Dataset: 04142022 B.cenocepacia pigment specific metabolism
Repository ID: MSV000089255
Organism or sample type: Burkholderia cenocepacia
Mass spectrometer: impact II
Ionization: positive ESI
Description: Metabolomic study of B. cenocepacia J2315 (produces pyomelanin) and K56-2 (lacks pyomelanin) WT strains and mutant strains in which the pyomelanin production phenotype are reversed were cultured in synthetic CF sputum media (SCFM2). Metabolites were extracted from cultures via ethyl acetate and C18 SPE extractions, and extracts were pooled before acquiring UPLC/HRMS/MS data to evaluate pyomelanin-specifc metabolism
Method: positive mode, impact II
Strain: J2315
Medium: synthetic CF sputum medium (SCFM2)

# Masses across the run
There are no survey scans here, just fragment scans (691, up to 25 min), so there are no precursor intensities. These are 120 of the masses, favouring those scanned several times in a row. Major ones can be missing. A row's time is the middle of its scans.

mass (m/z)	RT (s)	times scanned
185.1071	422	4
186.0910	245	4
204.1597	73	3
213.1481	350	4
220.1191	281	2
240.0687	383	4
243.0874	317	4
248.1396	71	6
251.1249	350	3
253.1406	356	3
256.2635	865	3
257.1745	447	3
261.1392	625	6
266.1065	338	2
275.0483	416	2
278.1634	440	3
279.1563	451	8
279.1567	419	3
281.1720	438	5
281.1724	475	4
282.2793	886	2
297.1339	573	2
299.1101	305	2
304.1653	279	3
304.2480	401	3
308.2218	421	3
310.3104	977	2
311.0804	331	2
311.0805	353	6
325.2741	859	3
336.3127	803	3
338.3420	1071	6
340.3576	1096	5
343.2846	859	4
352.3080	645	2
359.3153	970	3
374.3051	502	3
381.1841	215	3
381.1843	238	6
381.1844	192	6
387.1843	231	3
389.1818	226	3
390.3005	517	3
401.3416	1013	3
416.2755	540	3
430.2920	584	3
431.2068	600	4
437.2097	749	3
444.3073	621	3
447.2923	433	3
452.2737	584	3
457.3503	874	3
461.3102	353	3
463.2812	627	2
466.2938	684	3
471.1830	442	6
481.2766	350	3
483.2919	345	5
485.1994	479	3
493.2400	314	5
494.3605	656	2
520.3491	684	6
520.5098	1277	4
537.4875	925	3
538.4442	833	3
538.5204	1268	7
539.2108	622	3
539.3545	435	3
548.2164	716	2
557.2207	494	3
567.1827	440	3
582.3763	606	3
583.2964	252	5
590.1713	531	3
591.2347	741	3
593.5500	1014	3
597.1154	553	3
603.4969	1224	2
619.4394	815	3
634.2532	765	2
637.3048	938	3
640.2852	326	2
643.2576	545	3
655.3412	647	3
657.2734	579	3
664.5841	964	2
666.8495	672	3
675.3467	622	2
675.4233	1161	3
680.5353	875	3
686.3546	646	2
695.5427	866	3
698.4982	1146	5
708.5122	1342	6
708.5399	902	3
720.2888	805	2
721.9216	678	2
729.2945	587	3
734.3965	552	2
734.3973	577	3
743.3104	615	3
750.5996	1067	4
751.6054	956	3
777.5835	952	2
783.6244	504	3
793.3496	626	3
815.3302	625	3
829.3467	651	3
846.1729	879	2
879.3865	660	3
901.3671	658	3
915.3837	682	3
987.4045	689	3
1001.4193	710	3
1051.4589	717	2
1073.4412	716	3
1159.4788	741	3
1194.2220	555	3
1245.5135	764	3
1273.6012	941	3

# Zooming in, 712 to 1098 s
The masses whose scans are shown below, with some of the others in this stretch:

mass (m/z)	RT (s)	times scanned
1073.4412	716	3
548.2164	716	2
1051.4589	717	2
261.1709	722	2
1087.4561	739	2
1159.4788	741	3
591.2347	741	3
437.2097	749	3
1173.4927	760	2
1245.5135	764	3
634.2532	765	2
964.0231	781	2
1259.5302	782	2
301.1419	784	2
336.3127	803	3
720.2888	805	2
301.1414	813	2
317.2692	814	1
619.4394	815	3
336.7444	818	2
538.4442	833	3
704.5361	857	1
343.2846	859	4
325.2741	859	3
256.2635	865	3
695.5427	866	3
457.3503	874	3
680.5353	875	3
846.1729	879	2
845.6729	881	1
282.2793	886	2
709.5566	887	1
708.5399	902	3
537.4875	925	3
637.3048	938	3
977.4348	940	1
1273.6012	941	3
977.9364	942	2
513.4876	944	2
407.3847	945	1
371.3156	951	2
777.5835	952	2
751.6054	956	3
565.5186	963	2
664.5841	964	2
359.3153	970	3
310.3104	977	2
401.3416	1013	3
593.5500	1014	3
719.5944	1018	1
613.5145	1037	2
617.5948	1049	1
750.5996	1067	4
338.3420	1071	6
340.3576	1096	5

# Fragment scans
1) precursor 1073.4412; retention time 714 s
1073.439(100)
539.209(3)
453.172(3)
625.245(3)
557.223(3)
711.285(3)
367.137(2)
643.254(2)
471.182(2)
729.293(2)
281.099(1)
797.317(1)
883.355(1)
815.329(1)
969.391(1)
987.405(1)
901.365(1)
Ion C48H74NaO25+, likely [M+Na]+ of C48H74O25; structure open.
Chance of each structure for C48H74O25 [M+Na]+: CC(O)CC(=O)OC(C)CC(=O)OC(C)CC(=O)OC(C)CC(=O)OC(C)CC(=O)OC(C)CC(=O)OC(C)CC(=O)OC(C)CC(=O)OC(C)CC(=O)OC(C)CC(=O)OC(C)CC(=O)OC(C)CC(=O)O (in silico) 21%; something else 79%

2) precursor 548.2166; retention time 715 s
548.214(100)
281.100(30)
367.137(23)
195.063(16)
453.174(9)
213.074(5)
Candidate ion formulas, none certain: C24H38NO11S+ 0.12. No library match.

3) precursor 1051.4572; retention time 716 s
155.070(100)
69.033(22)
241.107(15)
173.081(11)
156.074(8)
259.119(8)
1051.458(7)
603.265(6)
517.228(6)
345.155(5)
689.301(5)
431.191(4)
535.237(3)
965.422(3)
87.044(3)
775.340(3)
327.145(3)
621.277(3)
Elutes with scan 1, and together they fit one molecule, C48H74O25, as [M+Na]+ there and [M+H]+ here. That would make the ion C48H75O25+.
Fragment ions: 1051.458 = C48H75O25+ (precursor); 603.265 = C28H43O14+; 517.228 = C24H37O12+; 431.191 = C20H31O10+; 345.155 = C16H25O8+; 259.119 = C12H19O6+; 241.107 = C12H17O5+; 173.081 = C8H13O4+; 155.070 = C8H11O3+; 69.033 = C4H5O+
Chance of each structure for C48H74O25 [M+H]+: CC(O)CC(=O)OC(C)CC(=O)OC(C)CC(=O)OC(C)CC(=O)OC(C)CC(=O)OC(C)CC(=O)OC(C)CC(=O)OC(C)CC(=O)OC(C)CC(=O)OC(C)CC(=O)OC(C)CC(=O)OC(C)CC(=O)O (in silico) 17%; something else 83%

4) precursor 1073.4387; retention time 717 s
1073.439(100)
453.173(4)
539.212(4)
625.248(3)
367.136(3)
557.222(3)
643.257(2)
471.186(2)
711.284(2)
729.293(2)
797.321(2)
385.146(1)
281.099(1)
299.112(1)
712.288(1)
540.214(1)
Ion C48H74NaO25+, likely [M+Na]+ of C48H74O25; structure open.
Fragment ions: 1073.439 = C48H74NaO25+ (precursor); 299.112 = C14H19O7+
Chance of each structure for C48H74O25 [M+Na]+: CC(O)CC(=O)OC(C)CC(=O)OC(C)CC(=O)OC(C)CC(=O)OC(C)CC(=O)OC(C)CC(=O)OC(C)CC(=O)OC(C)CC(=O)OC(C)CC(=O)OC(C)CC(=O)OC(C)CC(=O)OC(C)CC(=O)O (in silico) 21%; something else 79%

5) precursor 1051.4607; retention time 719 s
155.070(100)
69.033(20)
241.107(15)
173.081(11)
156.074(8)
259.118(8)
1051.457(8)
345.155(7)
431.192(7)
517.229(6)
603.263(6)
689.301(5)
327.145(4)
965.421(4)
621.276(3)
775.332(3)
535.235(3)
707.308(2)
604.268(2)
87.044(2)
Comes out with scan 1, and together they fit one molecule, C48H74O25, as [M+Na]+ there and [M+H]+ here. That would make the ion C48H75O25+.
Fragment ions: 1051.457 = C48H75O25+ (precursor); 603.263 = C28H43O14+; 517.229 = C24H37O12+; 431.192 = C20H31O10+; 345.155 = C16H25O8+; 327.145 = C16H23O7+; 259.118 = C12H19O6+; 241.107 = C12H17O5+; 173.081 = C8H13O4+; 155.070 = C8H11O3+; 69.033 = C4H5O+
Chance of each structure for C48H74O25 [M+H]+: CC(O)CC(=O)OC(C)CC(=O)OC(C)CC(=O)OC(C)CC(=O)OC(C)CC(=O)OC(C)CC(=O)OC(C)CC(=O)OC(C)CC(=O)OC(C)CC(=O)OC(C)CC(=O)OC(C)CC(=O)OC(C)CC(=O)O (in silico) 17%; something else 83%

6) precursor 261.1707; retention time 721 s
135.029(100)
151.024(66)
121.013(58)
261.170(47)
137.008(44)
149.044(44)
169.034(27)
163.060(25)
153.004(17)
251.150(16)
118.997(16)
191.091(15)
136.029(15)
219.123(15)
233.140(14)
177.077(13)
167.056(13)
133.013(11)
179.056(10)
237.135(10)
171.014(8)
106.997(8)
Precursor loses C2H4 to 233.140, C3H6 to 219.123. No confident formula. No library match.

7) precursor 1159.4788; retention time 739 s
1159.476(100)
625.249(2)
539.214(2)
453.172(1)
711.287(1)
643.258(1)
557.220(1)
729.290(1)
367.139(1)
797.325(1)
Ion C52H80NaO27+, likely [M+Na]+ of C52H80O27; structure open. A better scan would help confirm this.
Fragment ions: 1159.476 = C52H80NaO27+ (precursor); 367.139 = C18H23O8+
Chance of each structure for C52H80O27 [M+Na]+: CC(O)CC(=O)OC(C)CC(=O)OC(C)CC(=O)OC(C)CC(=O)OC(C)CC(=O)OC(C)CC(=O)OC(C)CC(=O)OC(C)CC(=O)OC(C)CC(=O)OC(C)CC(=O)OC(C)CC(=O)OC(C)CC(=O)OC(C)CC(=O)O (in silico) 12%; something else 88%

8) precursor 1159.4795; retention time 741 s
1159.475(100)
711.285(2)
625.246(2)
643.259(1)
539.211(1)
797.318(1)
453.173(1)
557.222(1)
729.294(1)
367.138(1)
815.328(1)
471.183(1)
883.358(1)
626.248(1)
Ion C52H80NaO27+, likely [M+Na]+ of C52H80O27; structure open.
Chance of each structure for C52H80O27 [M+Na]+: CC(O)CC(=O)OC(C)CC(=O)OC(C)CC(=O)OC(C)CC(=O)OC(C)CC(=O)OC(C)CC(=O)OC(C)CC(=O)OC(C)CC(=O)OC(C)CC(=O)OC(C)CC(=O)OC(C)CC(=O)OC(C)CC(=O)OC(C)CC(=O)O (in silico) 17%; something else 83%

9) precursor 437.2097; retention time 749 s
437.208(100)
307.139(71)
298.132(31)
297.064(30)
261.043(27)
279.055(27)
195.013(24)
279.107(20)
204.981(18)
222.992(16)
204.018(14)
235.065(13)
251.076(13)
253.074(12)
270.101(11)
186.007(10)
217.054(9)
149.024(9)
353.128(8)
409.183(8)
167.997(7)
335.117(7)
Candidate ion formulas, none certain: C22H33N2O5S+ 0.11. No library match.

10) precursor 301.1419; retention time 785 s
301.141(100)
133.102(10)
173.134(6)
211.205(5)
Ion formula probably C16H22NaO4+. A better scan would help confirm this.

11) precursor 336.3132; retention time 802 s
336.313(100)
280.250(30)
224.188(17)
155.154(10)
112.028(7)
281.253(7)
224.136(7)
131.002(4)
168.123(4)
Tentatively 2-N,2-N,4-N,4-N-tetrabutyl-1,3,5-triazine-2,4-diamine, CCCCN(CCCC)c1ncnc(N(CCCC)CCCC)n1 (C19H37N5, [M+H]+). A better scan would help confirm this.
Fragment ions: 336.313 = C19H38N5+ (precursor); 280.250 = C15H30N5+; 224.188 = C11H22N5+; 168.123 = C7H14N5+; 155.154 = C9H19N2+
Chance of each structure for C19H37N5 [M+H]+: 2-N,2-N,4-N,4-N-tetrabutyl-1,3,5-triazine-2,4-diamine, CCCCN(CCCC)c1ncnc(N(CCCC)CCCC)n1 55%; CC(C)CN(CC(C)C)c1ncnc(N(CC(C)C)CC(C)C)n1 (in silico) 3%; something else 42%

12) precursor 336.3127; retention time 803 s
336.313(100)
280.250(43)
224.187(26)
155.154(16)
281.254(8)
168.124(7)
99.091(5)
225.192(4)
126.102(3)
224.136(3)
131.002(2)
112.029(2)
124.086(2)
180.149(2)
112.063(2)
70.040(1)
Tentatively 2-N,2-N,4-N,4-N-tetrabutyl-1,3,5-triazine-2,4-diamine, CCCCN(CCCC)c1ncnc(N(CCCC)CCCC)n1 (C19H37N5, [M+H]+).
Fragment ions: 336.313 = C19H38N5+ (precursor); 280.250 = C15H30N5+; 224.187 = C11H22N5+; 168.124 = C7H14N5+; 155.154 = C9H19N2+; 126.102 = C6H12N3+; 124.086 = C6H10N3+; 99.091 = C5H11N2+
Chance of each structure for C19H37N5 [M+H]+: 2-N,2-N,4-N,4-N-tetrabutyl-1,3,5-triazine-2,4-diamine, CCCCN(CCCC)c1ncnc(N(CCCC)CCCC)n1 60%; CC(C)CN(CC(C)C)c1ncnc(N(CC(C)C)CC(C)C)n1 (in silico) 3%; something else 37%

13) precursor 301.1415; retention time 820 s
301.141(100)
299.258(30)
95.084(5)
Ion formula C16H22NaO4+; adduct and structure open. Another ion of the same compound would help confirm this.

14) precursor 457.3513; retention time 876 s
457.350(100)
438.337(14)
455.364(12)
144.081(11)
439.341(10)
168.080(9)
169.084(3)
Precursor loses H2O to 439.341. Fragments with one fitting formula: 144.081 C10H10N+. No confident formula. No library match.

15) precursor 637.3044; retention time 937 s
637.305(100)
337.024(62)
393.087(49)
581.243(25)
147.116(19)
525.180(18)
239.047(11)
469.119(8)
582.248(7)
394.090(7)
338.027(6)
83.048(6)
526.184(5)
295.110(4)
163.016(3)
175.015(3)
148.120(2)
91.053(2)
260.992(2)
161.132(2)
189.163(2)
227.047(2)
Ion C33H51O8P2+, likely [M+H]+ of C33H50O8P2; structure open. Likely class: Organic phosphoric acids and derivatives.
Fragment ions: 637.305 = C33H51O8P2+ (precursor); 581.243 = C29H43O8P2+; 525.180 = C25H35O8P2+; 469.119 = C21H27O8P2+; 393.087 = C15H23O8P2+; 175.015 = C6H8O4P+; 163.016 = C5H8O4P+; 147.116 = C11H15+; 83.048 = C5H7O+
Chance of each structure for C33H50O8P2 [M+H]+: CC(C)(C)c1ccc(OP2(=O)OCC3(CO2)COP(=O)(Oc2ccc(C(C)(C)C)cc2C(C)(C)C)OC3)c(C(C)(C)C)c1 48%; something else 52%

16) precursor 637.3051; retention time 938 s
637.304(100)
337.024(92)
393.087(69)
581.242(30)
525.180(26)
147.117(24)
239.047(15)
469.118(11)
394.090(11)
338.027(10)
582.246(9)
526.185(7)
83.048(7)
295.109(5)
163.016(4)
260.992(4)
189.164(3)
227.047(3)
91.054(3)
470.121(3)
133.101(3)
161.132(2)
Ion formula probably C33H51O8P2+.
Fragment ions: 637.304 = C33H51O8P2+ (precursor); 581.242 = C29H43O8P2+; 525.180 = C25H35O8P2+; 469.118 = C21H27O8P2+; 393.087 = C15H23O8P2+; 163.016 = C5H8O4P+; 147.117 = C11H15+; 83.048 = C5H7O+
Chance of each structure for C33H50O8P2 [M+H]+: CC(C)(C)c1ccc(OP2(=O)OCC3(CO2)COP(=O)(Oc2ccc(C(C)(C)C)cc2C(C)(C)C)OC3)c(C(C)(C)C)c1 47%; something else 53%

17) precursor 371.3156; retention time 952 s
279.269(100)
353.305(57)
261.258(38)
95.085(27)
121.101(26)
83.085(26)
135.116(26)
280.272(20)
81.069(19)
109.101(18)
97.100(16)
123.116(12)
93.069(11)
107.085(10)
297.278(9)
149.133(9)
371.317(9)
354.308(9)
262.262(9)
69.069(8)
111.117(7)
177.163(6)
Tentatively the lipid MG 19:1 (C22H42O4, [M+H]+).
Fragment ions: 371.317 = C22H43O4+ (precursor); 353.305 = C22H41O3+; 297.278 = C19H37O2+; 279.269 = C19H35O+; 261.258 = C19H33+; 177.163 = C13H21+; 149.133 = C11H17+; 135.116 = C10H15+; 123.116 = C9H15+; 121.101 = C9H13+; 111.117 = C8H15+; 109.101 = C8H13+; 107.085 = C8H11+; 97.100 = C7H13+; 95.085 = C7H11+; 93.069 = C7H9+; 83.085 = C6H11+; 81.069 = C6H9+; 69.069 = C5H9+

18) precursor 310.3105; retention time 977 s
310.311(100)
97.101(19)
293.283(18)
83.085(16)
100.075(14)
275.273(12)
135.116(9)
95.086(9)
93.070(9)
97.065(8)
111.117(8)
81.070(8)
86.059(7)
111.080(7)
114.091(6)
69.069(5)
Probably FA 20:1 amide, C20H39NO, as [M+H]+.
Fragment ions: 310.311 = C20H40NO+ (precursor); 293.283 = C20H37O+; 275.273 = C20H35+; 135.116 = C10H15+; 114.091 = C6H12NO+; 111.117 = C8H15+; 111.080 = C7H11O+; 100.075 = C5H10NO+; 97.101 = C7H13+; 97.065 = C6H9O+; 95.086 = C7H11+; 93.070 = C7H9+; 86.059 = C4H8NO+; 83.085 = C6H11+; 81.070 = C6H9+; 69.069 = C5H9+

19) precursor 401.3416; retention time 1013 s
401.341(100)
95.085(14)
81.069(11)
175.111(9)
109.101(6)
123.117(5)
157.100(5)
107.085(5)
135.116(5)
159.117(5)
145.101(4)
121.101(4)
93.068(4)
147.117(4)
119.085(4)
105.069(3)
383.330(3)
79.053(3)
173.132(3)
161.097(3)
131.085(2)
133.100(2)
Tentatively 7-Oxocholesterol, CC(C)CCCC(C)C1CCC2C3C(=O)C=C4CC(O)CCC4(C)C3CCC12C (C27H44O2, [M+H]+).
Fragment ions: 401.341 = C27H45O2+ (precursor); 383.330 = C27H43O+; 175.111 = C12H15O+; 173.132 = C13H17+; 159.117 = C12H15+; 157.100 = C12H13+; 147.117 = C11H15+; 145.101 = C11H13+; 135.116 = C10H15+; 133.100 = C10H13+; 131.085 = C10H11+; 123.117 = C9H15+; 121.101 = C9H13+; 119.085 = C9H11+; 109.101 = C8H13+; 107.085 = C8H11+; 105.069 = C8H9+; 95.085 = C7H11+; 93.068 = C7H9+; 81.069 = C6H9+; 79.053 = C6H7+
Chance of each structure for C27H44O2 [M+H]+: 7-Oxocholesterol, CC(C)CCCC(C)C1CCC2C3C(=O)C=C4CC(O)CCC4(C)C3CCC12C 59%; something else 41%

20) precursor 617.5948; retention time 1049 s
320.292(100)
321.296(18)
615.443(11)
Ion formula C38H78N2NaO2+; adduct and structure open.

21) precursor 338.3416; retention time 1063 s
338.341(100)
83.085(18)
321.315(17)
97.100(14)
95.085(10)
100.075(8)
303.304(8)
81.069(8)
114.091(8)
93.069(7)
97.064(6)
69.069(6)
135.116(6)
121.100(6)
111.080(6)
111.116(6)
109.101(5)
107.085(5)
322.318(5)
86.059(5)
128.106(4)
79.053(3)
Ion C22H44NO+, likely [M+H]+ of C22H43NO; structure open.
Fragment ions: 338.341 = C22H44NO+ (precursor); 321.315 = C22H41O+; 303.304 = C22H39+; 135.116 = C10H15+; 128.106 = C7H14NO+; 121.100 = C9H13+; 114.091 = C6H12NO+; 111.116 = C8H15+; 111.080 = C7H11O+; 109.101 = C8H13+; 107.085 = C8H11+; 100.075 = C5H10NO+; 97.100 = C7H13+; 97.064 = C6H9O+; 95.085 = C7H11+; 93.069 = C7H9+; 86.059 = C4H8NO+; 83.085 = C6H11+; 81.069 = C6H9+; 79.053 = C6H7+; 69.069 = C5H9+

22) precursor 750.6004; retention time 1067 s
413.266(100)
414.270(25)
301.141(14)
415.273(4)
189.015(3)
Candidate ion formulas, none certain: C41H85NO8P+ 0.69. The first would be C41H84NO8P as [M+H]+. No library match.

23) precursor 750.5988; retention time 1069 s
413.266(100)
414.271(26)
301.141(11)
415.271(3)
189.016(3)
Candidate ion formulas, none certain: C41H85NO8P+ 0.53. The first would be C41H84NO8P as [M+H]+. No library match.

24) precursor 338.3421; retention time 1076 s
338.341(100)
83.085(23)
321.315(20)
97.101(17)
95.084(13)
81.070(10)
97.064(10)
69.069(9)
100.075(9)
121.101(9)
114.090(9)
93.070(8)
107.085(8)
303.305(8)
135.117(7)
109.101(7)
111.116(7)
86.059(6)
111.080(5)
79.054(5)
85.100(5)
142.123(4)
Ion C22H44NO+, likely [M+H]+ of C22H43NO; structure open.
Fragment ions: 338.341 = C22H44NO+ (precursor); 321.315 = C22H41O+; 303.305 = C22H39+; 142.123 = C8H16NO+; 135.117 = C10H15+; 121.101 = C9H13+; 114.090 = C6H12NO+; 111.116 = C8H15+; 111.080 = C7H11O+; 109.101 = C8H13+; 107.085 = C8H11+; 100.075 = C5H10NO+; 97.101 = C7H13+; 97.064 = C6H9O+; 95.084 = C7H11+; 93.070 = C7H9+; 86.059 = C4H8NO+; 85.100 = C6H13+; 83.085 = C6H11+; 81.070 = C6H9+; 79.054 = C6H7+; 69.069 = C5H9+

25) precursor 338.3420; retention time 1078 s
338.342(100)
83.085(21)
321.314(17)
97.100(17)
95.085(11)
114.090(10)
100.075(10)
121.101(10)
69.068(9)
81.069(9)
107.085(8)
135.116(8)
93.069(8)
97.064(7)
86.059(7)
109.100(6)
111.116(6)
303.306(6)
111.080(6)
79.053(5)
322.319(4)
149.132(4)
Ion C22H44NO+, likely [M+H]+ of C22H43NO; structure open.
Fragment ions: 338.342 = C22H44NO+ (precursor); 321.314 = C22H41O+; 303.306 = C22H39+; 149.132 = C11H17+; 135.116 = C10H15+; 121.101 = C9H13+; 114.090 = C6H12NO+; 111.116 = C8H15+; 111.080 = C7H11O+; 109.100 = C8H13+; 107.085 = C8H11+; 100.075 = C5H10NO+; 97.100 = C7H13+; 97.064 = C6H9O+; 95.085 = C7H11+; 93.069 = C7H9+; 86.059 = C4H8NO+; 83.085 = C6H11+; 81.069 = C6H9+; 79.053 = C6H7+; 69.068 = C5H9+

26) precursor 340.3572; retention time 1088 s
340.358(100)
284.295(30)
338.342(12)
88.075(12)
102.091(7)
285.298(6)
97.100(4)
Ion C22H46NO+, likely [M+H]+ of C22H45NO; structure open. Likely class: Fatty Acyls.
Fragment ions: 340.358 = C22H46NO+ (precursor); 284.295 = C18H38NO+; 102.091 = C5H12NO+; 97.100 = C7H13+; 88.075 = C4H10NO+
Chance of each structure for C22H45NO [M+H]+: N-butyloctadecanamide, CCCCCCCCCCCCCCCCCC(=O)NCCCC 23%; something else 77%

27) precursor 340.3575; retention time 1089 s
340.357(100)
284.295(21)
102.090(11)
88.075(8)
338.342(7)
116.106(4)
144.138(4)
Ion C22H46NO+, likely [M+H]+ of C22H45NO; structure open. Likely class: Fatty Acyls.
Fragment ions: 340.357 = C22H46NO+ (precursor); 284.295 = C18H38NO+; 144.138 = C8H18NO+; 116.106 = C6H14NO+; 102.090 = C5H12NO+; 88.075 = C4H10NO+
Chance of each structure for C22H45NO [M+H]+: N-butyloctadecanamide, CCCCCCCCCCCCCCCCCC(=O)NCCCC 23%; something else 77%

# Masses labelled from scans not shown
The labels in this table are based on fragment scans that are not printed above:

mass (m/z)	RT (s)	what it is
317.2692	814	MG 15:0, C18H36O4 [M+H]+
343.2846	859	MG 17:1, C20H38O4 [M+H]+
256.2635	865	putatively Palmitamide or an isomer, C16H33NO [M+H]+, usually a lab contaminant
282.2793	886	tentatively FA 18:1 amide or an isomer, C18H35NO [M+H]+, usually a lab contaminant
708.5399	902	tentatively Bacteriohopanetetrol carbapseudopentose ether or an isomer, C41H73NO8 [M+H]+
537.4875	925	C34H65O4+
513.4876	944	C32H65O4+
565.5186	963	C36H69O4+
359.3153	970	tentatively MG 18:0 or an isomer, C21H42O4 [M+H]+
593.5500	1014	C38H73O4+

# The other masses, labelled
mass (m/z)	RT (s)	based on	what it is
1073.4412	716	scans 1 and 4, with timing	probably [M+Na]+ of the molecule that gives 1051.4589 (C48H74O25)
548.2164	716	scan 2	no label
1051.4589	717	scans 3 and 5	probably C48H74O25 [M+H]+
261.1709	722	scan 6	no label
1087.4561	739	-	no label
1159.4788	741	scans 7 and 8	probably C52H80O27 [M+Na]+
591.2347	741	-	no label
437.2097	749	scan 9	no label
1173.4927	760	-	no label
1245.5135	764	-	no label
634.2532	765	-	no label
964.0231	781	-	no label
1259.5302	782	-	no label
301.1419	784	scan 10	tentatively C16H22NaO4+
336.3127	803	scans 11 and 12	tentatively 2-N,2-N,4-N,4-N-tetrabutyl-1,3,5-triazine-2,4-diamine, C19H37N5 [M+H]+, usually a lab contaminant
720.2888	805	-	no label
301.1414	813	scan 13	probably C16H22NaO4+
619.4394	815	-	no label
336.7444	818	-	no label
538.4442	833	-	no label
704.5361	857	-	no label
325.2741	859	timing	probably [M+H-H2O]+ of the molecule that gives 343.2846 (MG 17:1)
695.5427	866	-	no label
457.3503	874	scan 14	no label
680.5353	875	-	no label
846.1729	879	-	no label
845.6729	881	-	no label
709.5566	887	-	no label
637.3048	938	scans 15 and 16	probably C33H50O8P2 [M+H]+
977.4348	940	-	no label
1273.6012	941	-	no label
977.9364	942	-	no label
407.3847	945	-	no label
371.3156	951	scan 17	tentatively MG 19:1, C22H42O4 [M+H]+
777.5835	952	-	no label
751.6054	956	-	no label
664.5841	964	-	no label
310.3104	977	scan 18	likely FA 20:1 amide, C20H39NO [M+H]+, usually a lab contaminant
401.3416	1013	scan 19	tentatively 7-Oxocholesterol, C27H44O2 [M+H]+
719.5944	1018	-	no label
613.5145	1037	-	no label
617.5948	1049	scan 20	C38H78N2NaO2+
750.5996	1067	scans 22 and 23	no label
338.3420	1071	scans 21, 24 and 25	probably C22H43NO [M+H]+
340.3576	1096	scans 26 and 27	probably C22H45NO [M+H]+

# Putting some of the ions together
- At 717 s, 2 masses probably come from one molecule, C48H74O25: 1051.4589 [M+H]+ and 1073.4412 [M+Na]+.
- At 859 s, 2 masses probably come from one molecule, MG 17:1 (C20H38O4): 343.2846 [M+H]+ and 325.2741 [M+H-H2O]+.